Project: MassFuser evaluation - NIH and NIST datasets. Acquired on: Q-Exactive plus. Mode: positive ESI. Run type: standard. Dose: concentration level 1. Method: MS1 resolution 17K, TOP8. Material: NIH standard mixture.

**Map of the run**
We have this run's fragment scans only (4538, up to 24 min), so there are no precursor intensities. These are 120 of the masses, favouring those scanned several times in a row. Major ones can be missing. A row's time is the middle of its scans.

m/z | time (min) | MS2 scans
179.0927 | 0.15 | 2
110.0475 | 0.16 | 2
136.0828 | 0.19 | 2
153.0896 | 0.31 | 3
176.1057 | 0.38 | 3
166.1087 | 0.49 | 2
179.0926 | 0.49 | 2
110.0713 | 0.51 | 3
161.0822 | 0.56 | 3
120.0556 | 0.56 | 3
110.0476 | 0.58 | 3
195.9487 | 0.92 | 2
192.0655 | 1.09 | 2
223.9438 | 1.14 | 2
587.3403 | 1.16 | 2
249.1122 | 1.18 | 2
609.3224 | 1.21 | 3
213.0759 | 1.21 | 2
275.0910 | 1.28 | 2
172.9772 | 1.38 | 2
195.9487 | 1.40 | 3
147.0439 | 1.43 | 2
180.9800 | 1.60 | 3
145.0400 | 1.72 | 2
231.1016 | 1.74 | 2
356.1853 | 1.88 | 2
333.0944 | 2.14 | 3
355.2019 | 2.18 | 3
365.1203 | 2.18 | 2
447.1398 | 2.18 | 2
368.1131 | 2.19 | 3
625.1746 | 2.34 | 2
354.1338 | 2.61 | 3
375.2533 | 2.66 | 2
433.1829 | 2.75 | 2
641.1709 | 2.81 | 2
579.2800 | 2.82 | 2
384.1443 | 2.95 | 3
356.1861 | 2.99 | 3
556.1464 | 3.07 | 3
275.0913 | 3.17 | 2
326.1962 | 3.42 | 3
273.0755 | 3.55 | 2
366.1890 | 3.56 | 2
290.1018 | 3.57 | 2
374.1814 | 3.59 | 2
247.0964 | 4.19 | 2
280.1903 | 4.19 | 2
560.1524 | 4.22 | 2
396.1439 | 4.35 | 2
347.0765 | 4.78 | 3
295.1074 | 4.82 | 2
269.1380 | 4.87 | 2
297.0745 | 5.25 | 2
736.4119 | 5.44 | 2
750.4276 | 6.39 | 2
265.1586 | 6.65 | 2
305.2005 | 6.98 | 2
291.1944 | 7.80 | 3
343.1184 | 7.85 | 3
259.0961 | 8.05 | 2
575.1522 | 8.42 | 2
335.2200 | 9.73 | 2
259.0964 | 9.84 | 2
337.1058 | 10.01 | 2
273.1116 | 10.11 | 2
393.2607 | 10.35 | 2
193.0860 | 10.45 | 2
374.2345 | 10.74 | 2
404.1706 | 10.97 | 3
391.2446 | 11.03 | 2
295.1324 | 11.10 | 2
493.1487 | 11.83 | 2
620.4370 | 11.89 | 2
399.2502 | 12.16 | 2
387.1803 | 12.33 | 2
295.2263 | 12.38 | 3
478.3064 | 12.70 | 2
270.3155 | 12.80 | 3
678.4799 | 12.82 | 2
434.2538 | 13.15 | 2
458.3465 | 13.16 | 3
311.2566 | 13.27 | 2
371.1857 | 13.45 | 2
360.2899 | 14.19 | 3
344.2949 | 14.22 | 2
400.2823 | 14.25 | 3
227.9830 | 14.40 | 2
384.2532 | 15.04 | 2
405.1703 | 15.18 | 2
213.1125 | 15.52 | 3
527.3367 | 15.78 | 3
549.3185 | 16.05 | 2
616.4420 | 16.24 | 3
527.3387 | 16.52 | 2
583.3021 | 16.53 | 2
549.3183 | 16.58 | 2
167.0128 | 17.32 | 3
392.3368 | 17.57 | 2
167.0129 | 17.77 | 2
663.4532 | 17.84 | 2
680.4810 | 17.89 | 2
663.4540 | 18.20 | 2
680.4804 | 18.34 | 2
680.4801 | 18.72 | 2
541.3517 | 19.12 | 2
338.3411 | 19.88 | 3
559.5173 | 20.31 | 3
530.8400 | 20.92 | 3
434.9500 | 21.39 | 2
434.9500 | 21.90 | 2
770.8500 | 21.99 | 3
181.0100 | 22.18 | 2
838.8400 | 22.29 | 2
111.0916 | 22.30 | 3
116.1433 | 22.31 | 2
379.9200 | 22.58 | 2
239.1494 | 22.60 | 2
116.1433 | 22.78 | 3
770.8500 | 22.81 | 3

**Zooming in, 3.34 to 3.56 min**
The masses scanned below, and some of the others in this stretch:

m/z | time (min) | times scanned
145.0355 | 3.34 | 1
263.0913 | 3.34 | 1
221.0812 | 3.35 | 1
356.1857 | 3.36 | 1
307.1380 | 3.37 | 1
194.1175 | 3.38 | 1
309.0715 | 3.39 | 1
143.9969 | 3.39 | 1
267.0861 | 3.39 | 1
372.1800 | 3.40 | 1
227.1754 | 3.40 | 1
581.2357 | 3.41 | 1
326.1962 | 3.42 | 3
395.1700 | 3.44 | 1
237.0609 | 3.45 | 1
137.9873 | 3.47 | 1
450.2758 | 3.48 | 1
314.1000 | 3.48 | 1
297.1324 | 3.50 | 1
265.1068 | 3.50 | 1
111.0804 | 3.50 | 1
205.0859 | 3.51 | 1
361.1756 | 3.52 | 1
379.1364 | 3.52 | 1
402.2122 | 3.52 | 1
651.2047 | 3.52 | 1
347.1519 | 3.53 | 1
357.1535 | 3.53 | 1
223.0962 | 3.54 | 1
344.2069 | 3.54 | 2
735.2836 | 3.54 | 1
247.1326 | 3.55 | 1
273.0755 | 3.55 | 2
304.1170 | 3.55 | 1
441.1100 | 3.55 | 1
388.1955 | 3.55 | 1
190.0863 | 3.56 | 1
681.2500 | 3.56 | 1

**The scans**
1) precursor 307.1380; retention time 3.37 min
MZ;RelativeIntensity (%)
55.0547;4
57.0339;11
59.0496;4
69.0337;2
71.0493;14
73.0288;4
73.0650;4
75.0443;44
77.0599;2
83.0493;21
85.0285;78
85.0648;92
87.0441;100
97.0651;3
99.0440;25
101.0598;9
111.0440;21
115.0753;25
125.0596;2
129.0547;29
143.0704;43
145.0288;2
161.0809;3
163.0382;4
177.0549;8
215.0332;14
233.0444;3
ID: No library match. Candidate ion formulas, none certain: C13H23O8+ 0.82. The first would be C13H22O8 as [M+H]+. Under C13H23O8+: assigned product ions: 177.0549 C10H9O3+, 163.0382 C9H7O3+, 143.0704 C7H11O3+, 129.0547 C6H9O3+, 115.0753 C6H11O2+, 111.0440 C6H7O2+, 101.0598 C5H9O2+, 99.0440 C5H7O2+, 87.0441 C4H7O2+, 85.0648 C5H9O+, 85.0285 C4H5O2+, 83.0493 C5H7O+, 75.0443 C3H7O2+, 71.0493 C4H7O+, 57.0339 C3H5O+, 55.0547 C4H7+.

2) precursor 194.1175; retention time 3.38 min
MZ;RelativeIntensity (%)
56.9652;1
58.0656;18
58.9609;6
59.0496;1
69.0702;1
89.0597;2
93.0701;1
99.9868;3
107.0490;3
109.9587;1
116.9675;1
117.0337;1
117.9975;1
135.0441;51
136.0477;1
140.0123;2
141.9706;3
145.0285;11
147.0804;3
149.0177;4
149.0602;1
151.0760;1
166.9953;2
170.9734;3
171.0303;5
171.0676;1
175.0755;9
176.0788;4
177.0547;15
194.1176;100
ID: Ion formula probably C11H16NO2+.
Assigned peaks: 58.0656 = C3H8N+; 107.0490 = C7H7O+ (C4H9NO lost); 135.0441 = C8H7O2+ (C3H9N lost); 147.0804 = C10H11O+ (CH5NO lost); 194.1176 = precursor
Structure candidates for C11H16NO2 [M]+, most likely first: (4-carboxyphenyl)methyl-trimethylazanium, C[N+](C)(C)Cc1ccc(C(=O)O)cc1, p=0.16; not listed, p=0.84

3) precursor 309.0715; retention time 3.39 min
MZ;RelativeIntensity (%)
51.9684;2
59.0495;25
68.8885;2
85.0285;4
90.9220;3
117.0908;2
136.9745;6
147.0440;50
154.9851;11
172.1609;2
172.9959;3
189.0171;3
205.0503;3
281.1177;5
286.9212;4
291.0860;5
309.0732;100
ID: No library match. Candidate ion formulas, none certain: C13H13N2O7+ 0.72. The first would be C13H12N2O7 as [M+H]+. Under C13H13N2O7+: assigned ions: 205.0503 C11H9O4+, 147.0440 C9H7O2+, 85.0285 C4H5O2+, 59.0495 C3H7O+.

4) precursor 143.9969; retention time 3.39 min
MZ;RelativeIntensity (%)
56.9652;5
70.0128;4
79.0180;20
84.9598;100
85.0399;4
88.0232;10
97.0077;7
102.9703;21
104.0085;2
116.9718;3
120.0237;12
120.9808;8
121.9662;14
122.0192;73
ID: Reads as inorganic or metal-containing ion. A better scan would help confirm this.

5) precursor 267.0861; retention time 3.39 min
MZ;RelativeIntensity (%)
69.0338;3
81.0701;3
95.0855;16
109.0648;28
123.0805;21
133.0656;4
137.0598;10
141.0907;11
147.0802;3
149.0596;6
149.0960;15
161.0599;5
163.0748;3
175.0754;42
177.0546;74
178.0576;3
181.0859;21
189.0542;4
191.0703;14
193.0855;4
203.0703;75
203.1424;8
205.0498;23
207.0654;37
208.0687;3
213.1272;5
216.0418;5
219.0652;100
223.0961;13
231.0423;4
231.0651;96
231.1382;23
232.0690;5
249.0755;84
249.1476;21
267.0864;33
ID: The ion is C13H15O6+.
Assigned peaks: 95.0855 = C7H11+; 109.0648 = C7H9O+; 123.0805 = C8H11O+; 137.0598 = C8H9O2+; 149.0596 = C9H9O2+; 149.0960 = C10H13O+; 161.0599 = C10H9O2+; 175.0754 = C11H11O2+ (C2H4O4 lost); 177.0546 = C10H9O3+ (C3H6O3 lost); 181.0859 = C10H13O3+ (C3H2O3 lost); 191.0703 = C11H11O3+ (C2H4O3 lost); 203.0703 = C12H11O3+ (CH2O2 + H2O lost); 205.0498 = C11H9O4+ (C2H6O2 lost); 207.0654 = C11H11O4+ (C2H4O2 lost); 219.0652 = C12H11O4+ (CH4O2 lost); 223.0961 = C12H15O4+ (CO2 lost); 231.0651 = C13H11O4+ (2 H2O lost); 249.0755 = C13H13O5+ (H2O lost); 267.0864 = precursor

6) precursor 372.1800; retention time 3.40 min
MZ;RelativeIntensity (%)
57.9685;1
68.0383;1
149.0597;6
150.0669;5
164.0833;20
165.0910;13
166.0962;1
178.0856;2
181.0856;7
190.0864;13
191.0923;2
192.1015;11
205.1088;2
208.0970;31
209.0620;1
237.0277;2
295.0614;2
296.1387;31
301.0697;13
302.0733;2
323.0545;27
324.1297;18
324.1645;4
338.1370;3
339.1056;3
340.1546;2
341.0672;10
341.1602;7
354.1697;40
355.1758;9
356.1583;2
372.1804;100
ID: Tentatively Corynoxidine, COc1cc2c(cc1OC)C1Cc3ccc(OC)c(OC)c3C[N+]1([O-])CC2 (C21H25NO5, [M+H]+).
Assigned peaks: 149.0597 = C9H9O2+; 150.0669 = C9H10O2+•; 164.0833 = C10H12O2+•; 165.0910 = C10H13O2+; 178.0856 = C10H12NO2+; 181.0856 = C10H13O3+; 190.0864 = C11H12NO2+; 192.1015 = C11H14NO2+; 208.0970 = C11H14NO3+; 340.1546 = C20H22NO4+ (CH4O lost); 354.1697 = C21H24NO4+ (H2O lost); 372.1804 = precursor
Structure candidates for C21H25NO5 [M+H]+, most likely first: Corynoxidine, COc1cc2c(cc1OC)C1Cc3ccc(OC)c(OC)c3C[N+]1([O-])CC2, p=0.53; Xylopinine N-oxide, COc1cc2c(cc1OC)C[N+]1([O-])CCc3cc(OC)c(OC)cc3C1C2, p=0.04; not listed, p=0.43

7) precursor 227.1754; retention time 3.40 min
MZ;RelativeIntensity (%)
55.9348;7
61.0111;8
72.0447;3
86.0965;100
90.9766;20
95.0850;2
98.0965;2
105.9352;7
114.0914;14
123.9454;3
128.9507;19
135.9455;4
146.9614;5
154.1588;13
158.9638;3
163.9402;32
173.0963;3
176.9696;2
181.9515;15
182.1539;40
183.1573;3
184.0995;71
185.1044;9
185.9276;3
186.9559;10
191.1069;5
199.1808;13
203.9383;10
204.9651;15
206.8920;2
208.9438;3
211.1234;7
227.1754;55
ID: Ion formula probably C12H23N2O2+. The call may need more than this one scan.

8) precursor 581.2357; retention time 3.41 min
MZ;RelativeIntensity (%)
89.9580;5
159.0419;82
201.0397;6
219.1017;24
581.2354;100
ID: Likely formula C30H38O10 ([M+Na]+, ion C30H38NaO10+). A better scan would help confirm this.
Assigned peaks: 159.0419 = C8H8NaO2+; 201.0397 = C8H9O6+; 219.1017 = C13H15O3+; 581.2354 = precursor
Structure candidates for C30H38O10 [M+Na]+, most likely first: COc1cc(CC(CO)C(CO)Cc2ccc(OC(CO)C(O)c3ccc(O)c(OC)c3)c(OC)c2)ccc1O, p=0.42; not listed, p=0.58

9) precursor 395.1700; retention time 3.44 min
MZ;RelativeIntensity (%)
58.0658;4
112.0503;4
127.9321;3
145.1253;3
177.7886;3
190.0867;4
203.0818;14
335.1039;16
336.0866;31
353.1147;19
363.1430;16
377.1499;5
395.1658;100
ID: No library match. No confident formula. Mass differences fit CH4O to 363.1430. By mass alone: 112.0503 C4H6N3O+, 58.0658 C3H8N+.

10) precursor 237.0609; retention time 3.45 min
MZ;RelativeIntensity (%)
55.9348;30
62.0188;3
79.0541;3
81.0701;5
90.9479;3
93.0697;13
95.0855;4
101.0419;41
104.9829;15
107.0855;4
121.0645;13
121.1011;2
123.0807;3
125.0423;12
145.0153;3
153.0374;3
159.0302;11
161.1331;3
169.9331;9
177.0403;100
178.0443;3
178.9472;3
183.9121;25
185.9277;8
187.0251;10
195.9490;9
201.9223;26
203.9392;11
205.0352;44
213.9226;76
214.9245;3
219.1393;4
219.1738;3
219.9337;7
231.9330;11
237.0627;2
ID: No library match. No confident formula. Mass differences fit CH4O to 205.0352, C2H4O2 to 177.0403.

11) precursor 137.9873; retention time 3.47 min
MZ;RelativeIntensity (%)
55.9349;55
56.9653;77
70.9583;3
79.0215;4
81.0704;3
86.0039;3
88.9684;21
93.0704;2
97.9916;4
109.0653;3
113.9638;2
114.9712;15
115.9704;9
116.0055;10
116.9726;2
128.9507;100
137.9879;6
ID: Reads as inorganic or metal-containing ion.

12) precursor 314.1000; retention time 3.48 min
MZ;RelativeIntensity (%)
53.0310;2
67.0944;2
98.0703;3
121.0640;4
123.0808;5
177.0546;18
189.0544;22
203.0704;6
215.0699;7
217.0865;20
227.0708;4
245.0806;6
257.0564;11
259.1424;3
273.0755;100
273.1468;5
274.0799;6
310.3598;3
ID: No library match. Candidate ion formulas, none certain: C15H17NNaO5+ 0.14.

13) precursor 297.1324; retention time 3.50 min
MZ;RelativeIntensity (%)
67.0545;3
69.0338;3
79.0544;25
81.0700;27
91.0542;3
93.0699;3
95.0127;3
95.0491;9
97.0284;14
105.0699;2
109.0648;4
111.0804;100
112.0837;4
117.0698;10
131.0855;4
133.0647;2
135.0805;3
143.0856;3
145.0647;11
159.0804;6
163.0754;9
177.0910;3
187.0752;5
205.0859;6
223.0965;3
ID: Ion formula probably C15H21O6+.
Assigned peaks: 79.0544 = C6H7+; 81.0700 = C6H9+; 95.0491 = C6H7O+; 97.0284 = C5H5O2+; 109.0648 = C7H9O+; 111.0804 = C7H11O+; 117.0698 = C9H9+; 131.0855 = C10H11+; 145.0647 = C10H9O+; 159.0804 = C11H11O+; 163.0754 = C10H11O2+; 187.0752 = C12H11O2+; 205.0859 = C12H13O3+ (C3H8O3 lost)

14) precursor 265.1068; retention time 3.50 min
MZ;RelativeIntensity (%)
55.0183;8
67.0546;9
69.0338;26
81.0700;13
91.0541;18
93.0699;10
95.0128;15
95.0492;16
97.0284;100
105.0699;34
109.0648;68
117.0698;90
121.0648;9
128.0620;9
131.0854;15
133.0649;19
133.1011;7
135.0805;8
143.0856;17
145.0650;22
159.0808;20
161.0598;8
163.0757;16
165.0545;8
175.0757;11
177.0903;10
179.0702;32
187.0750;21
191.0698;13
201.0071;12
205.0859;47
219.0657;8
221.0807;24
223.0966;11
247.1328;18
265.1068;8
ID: Ion formula probably C14H17O5+.
Assigned peaks: 55.0183 = C3H3O+; 67.0546 = C5H7+; 69.0338 = C4H5O+; 81.0700 = C6H9+; 91.0541 = C7H7+; 93.0699 = C7H9+; 95.0128 = C5H3O2+; 95.0492 = C6H7O+; 97.0284 = C5H5O2+; 105.0699 = C8H9+; 109.0648 = C7H9O+; 117.0698 = C9H9+; 121.0648 = C8H9O+; 131.0854 = C10H11+; 133.0649 = C9H9O+; 133.1011 = C10H13+; 135.0805 = C9H11O+; 143.0856 = C11H11+; 145.0650 = C10H9O+; 159.0808 = C11H11O+; 161.0598 = C10H9O2+; 163.0757 = C10H11O2+; 165.0545 = C9H9O3+; 175.0757 = C11H11O2+ (C3H6O3 lost); 177.0903 = C11H13O2+ (C3H4O3 lost); 179.0702 = C10H11O3+ (C4H6O2 lost); 187.0750 = C12H11O2+ (C2H6O3 lost); 191.0698 = C11H11O3+ (C3H6O2 lost); 205.0859 = C12H13O3+ (C2H4O2 lost); 219.0657 = C12H11O4+ (C2H6O lost); 221.0807 = C12H13O4+ (C2H4O lost); 223.0966 = C12H15O4+ (C2H2O lost); 265.1068 = precursor

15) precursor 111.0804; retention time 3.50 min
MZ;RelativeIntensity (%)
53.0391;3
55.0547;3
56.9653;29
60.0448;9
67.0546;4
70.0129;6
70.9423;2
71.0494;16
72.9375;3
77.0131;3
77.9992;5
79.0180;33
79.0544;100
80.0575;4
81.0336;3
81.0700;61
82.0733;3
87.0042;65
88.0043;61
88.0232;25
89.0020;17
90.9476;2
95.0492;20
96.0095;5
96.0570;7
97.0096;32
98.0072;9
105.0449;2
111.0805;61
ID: Ion formula probably C7H11O+. Possibly formed in the source. Some main peaks are unassigned, so the spectrum may be mixed.

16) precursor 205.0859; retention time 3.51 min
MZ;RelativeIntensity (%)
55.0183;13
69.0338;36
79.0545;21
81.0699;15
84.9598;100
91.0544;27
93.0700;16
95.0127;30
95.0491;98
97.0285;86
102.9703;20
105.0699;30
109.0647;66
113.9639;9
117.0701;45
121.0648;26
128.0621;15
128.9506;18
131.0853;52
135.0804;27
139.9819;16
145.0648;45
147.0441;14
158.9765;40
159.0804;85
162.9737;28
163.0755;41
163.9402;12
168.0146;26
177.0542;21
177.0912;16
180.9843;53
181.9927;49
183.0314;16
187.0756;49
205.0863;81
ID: The ion is C12H13O3+.
Assigned peaks: 55.0183 = C3H3O+; 69.0338 = C4H5O+; 79.0545 = C6H7+; 81.0699 = C6H9+; 91.0544 = C7H7+; 93.0700 = C7H9+; 95.0127 = C5H3O2+; 95.0491 = C6H7O+; 97.0285 = C5H5O2+; 105.0699 = C8H9+; 109.0647 = C7H9O+ (C5H4O2 lost); 117.0701 = C9H9+ (C3H4O3 lost); 121.0648 = C8H9O+ (C4H4O2 lost); 128.0621 = C10H8+•; 131.0853 = C10H11+ (C2H2O3 lost); 135.0804 = C9H11O+ (C3H2O2 lost); 145.0648 = C10H9O+ (C2H4O2 lost); 147.0441 = C9H7O2+ (C3H6O lost); 159.0804 = C11H11O+ (CH2O2 lost); 163.0755 = C10H11O2+ (C2H2O lost); 177.0542 = C10H9O3+ (C2H4 lost); 177.0912 = C11H13O2+ (CO lost); 187.0756 = C12H11O2+ (H2O lost); 205.0863 = precursor

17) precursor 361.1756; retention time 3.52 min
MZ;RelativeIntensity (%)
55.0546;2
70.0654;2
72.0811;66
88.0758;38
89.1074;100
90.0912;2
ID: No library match. Candidate ion formulas, none certain: C19H25N2O5+ 0.83. The first would be C19H24N2O5 as [M+H]+. Under C19H25N2O5+: fragment formulas: 89.1074 C4H13N2+, 88.0758 C4H10NO+, 72.0811 C4H10N+.

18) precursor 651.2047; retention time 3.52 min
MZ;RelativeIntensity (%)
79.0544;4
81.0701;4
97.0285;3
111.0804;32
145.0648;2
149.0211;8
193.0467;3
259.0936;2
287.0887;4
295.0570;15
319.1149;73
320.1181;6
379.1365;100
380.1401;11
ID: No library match. Candidate ion formulas, none certain: C32H36NaO13+ 0.25. By mass alone: 111.0804 C7H11O+.

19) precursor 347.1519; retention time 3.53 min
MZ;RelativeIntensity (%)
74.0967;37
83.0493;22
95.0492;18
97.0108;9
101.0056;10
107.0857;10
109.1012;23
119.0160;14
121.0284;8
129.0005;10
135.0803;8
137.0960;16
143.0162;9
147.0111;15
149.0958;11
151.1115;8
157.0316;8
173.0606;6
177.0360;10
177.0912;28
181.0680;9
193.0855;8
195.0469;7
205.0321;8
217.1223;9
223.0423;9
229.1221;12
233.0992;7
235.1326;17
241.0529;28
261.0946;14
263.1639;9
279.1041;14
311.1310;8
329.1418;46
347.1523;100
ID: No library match. No confident formula. Mass differences fit H2O to 329.1418, 2 H2O to 311.1310. By mass alone: 137.0960 C9H13O+, 109.1012 C8H13+, 107.0857 C8H11+, 95.0492 C6H7O+, 83.0493 C5H7O+, 74.0967 C4H12N+.

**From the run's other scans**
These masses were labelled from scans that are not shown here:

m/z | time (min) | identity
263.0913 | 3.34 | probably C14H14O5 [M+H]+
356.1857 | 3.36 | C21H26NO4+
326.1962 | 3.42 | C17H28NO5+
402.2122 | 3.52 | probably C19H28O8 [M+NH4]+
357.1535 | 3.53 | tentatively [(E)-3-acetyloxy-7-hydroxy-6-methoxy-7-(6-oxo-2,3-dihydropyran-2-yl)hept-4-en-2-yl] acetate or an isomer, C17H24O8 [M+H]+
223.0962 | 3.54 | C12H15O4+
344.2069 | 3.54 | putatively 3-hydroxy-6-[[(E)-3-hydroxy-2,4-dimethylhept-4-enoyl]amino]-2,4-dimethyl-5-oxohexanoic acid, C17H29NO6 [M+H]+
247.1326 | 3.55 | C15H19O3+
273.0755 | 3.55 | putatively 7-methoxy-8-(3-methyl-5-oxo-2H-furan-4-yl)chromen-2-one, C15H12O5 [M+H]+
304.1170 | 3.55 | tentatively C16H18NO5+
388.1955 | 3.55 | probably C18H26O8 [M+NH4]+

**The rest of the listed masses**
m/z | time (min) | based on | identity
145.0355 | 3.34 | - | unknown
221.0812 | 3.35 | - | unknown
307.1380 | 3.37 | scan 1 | unknown
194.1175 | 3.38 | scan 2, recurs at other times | tentatively C11H16NO2+ (perhaps background, or a peak's tail)
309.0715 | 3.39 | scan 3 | unknown
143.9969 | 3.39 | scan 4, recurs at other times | probably an inorganic or metal-containing ion (perhaps background, or a peak's tail)
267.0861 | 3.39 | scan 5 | C13H15O6+
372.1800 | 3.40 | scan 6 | tentatively Corynoxidine, C21H25NO5 [M+H]+
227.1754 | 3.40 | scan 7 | tentatively C12H23N2O2+
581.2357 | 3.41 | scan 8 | probably C30H38O10 [M+Na]+
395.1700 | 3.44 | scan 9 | unknown
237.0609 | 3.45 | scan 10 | unknown
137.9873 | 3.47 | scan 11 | probably an inorganic or metal-containing ion
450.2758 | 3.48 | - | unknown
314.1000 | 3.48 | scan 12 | unknown
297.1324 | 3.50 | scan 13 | tentatively C15H21O6+
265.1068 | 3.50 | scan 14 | tentatively C14H17O5+
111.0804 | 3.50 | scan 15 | tentatively C7H11O+ (the spectrum may be mixed)
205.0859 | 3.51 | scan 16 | C12H13O3+
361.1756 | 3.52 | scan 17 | unknown
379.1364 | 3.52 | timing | probably [M+Na]+ of the molecule that gives 357.1535 (C17H24O8)
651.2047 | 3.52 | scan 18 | unknown
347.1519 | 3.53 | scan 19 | unknown
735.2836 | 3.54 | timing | probably [2M+Na]+ of the molecule that gives 357.1535 (C17H24O8)
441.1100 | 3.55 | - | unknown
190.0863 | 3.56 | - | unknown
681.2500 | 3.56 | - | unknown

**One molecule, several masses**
- At 3.53 min, 3 masses probably come from one molecule, tentatively [(E)-3-acetyloxy-7-hydroxy-6-methoxy-7-(6-oxo-2,3-dihydropyran-2-yl)hept-4-en-2-yl] acetate or an isomer (C17H24O8): 357.1535 [M+H]+, 379.1364 [M+Na]+ and 735.2836 [2M+Na]+.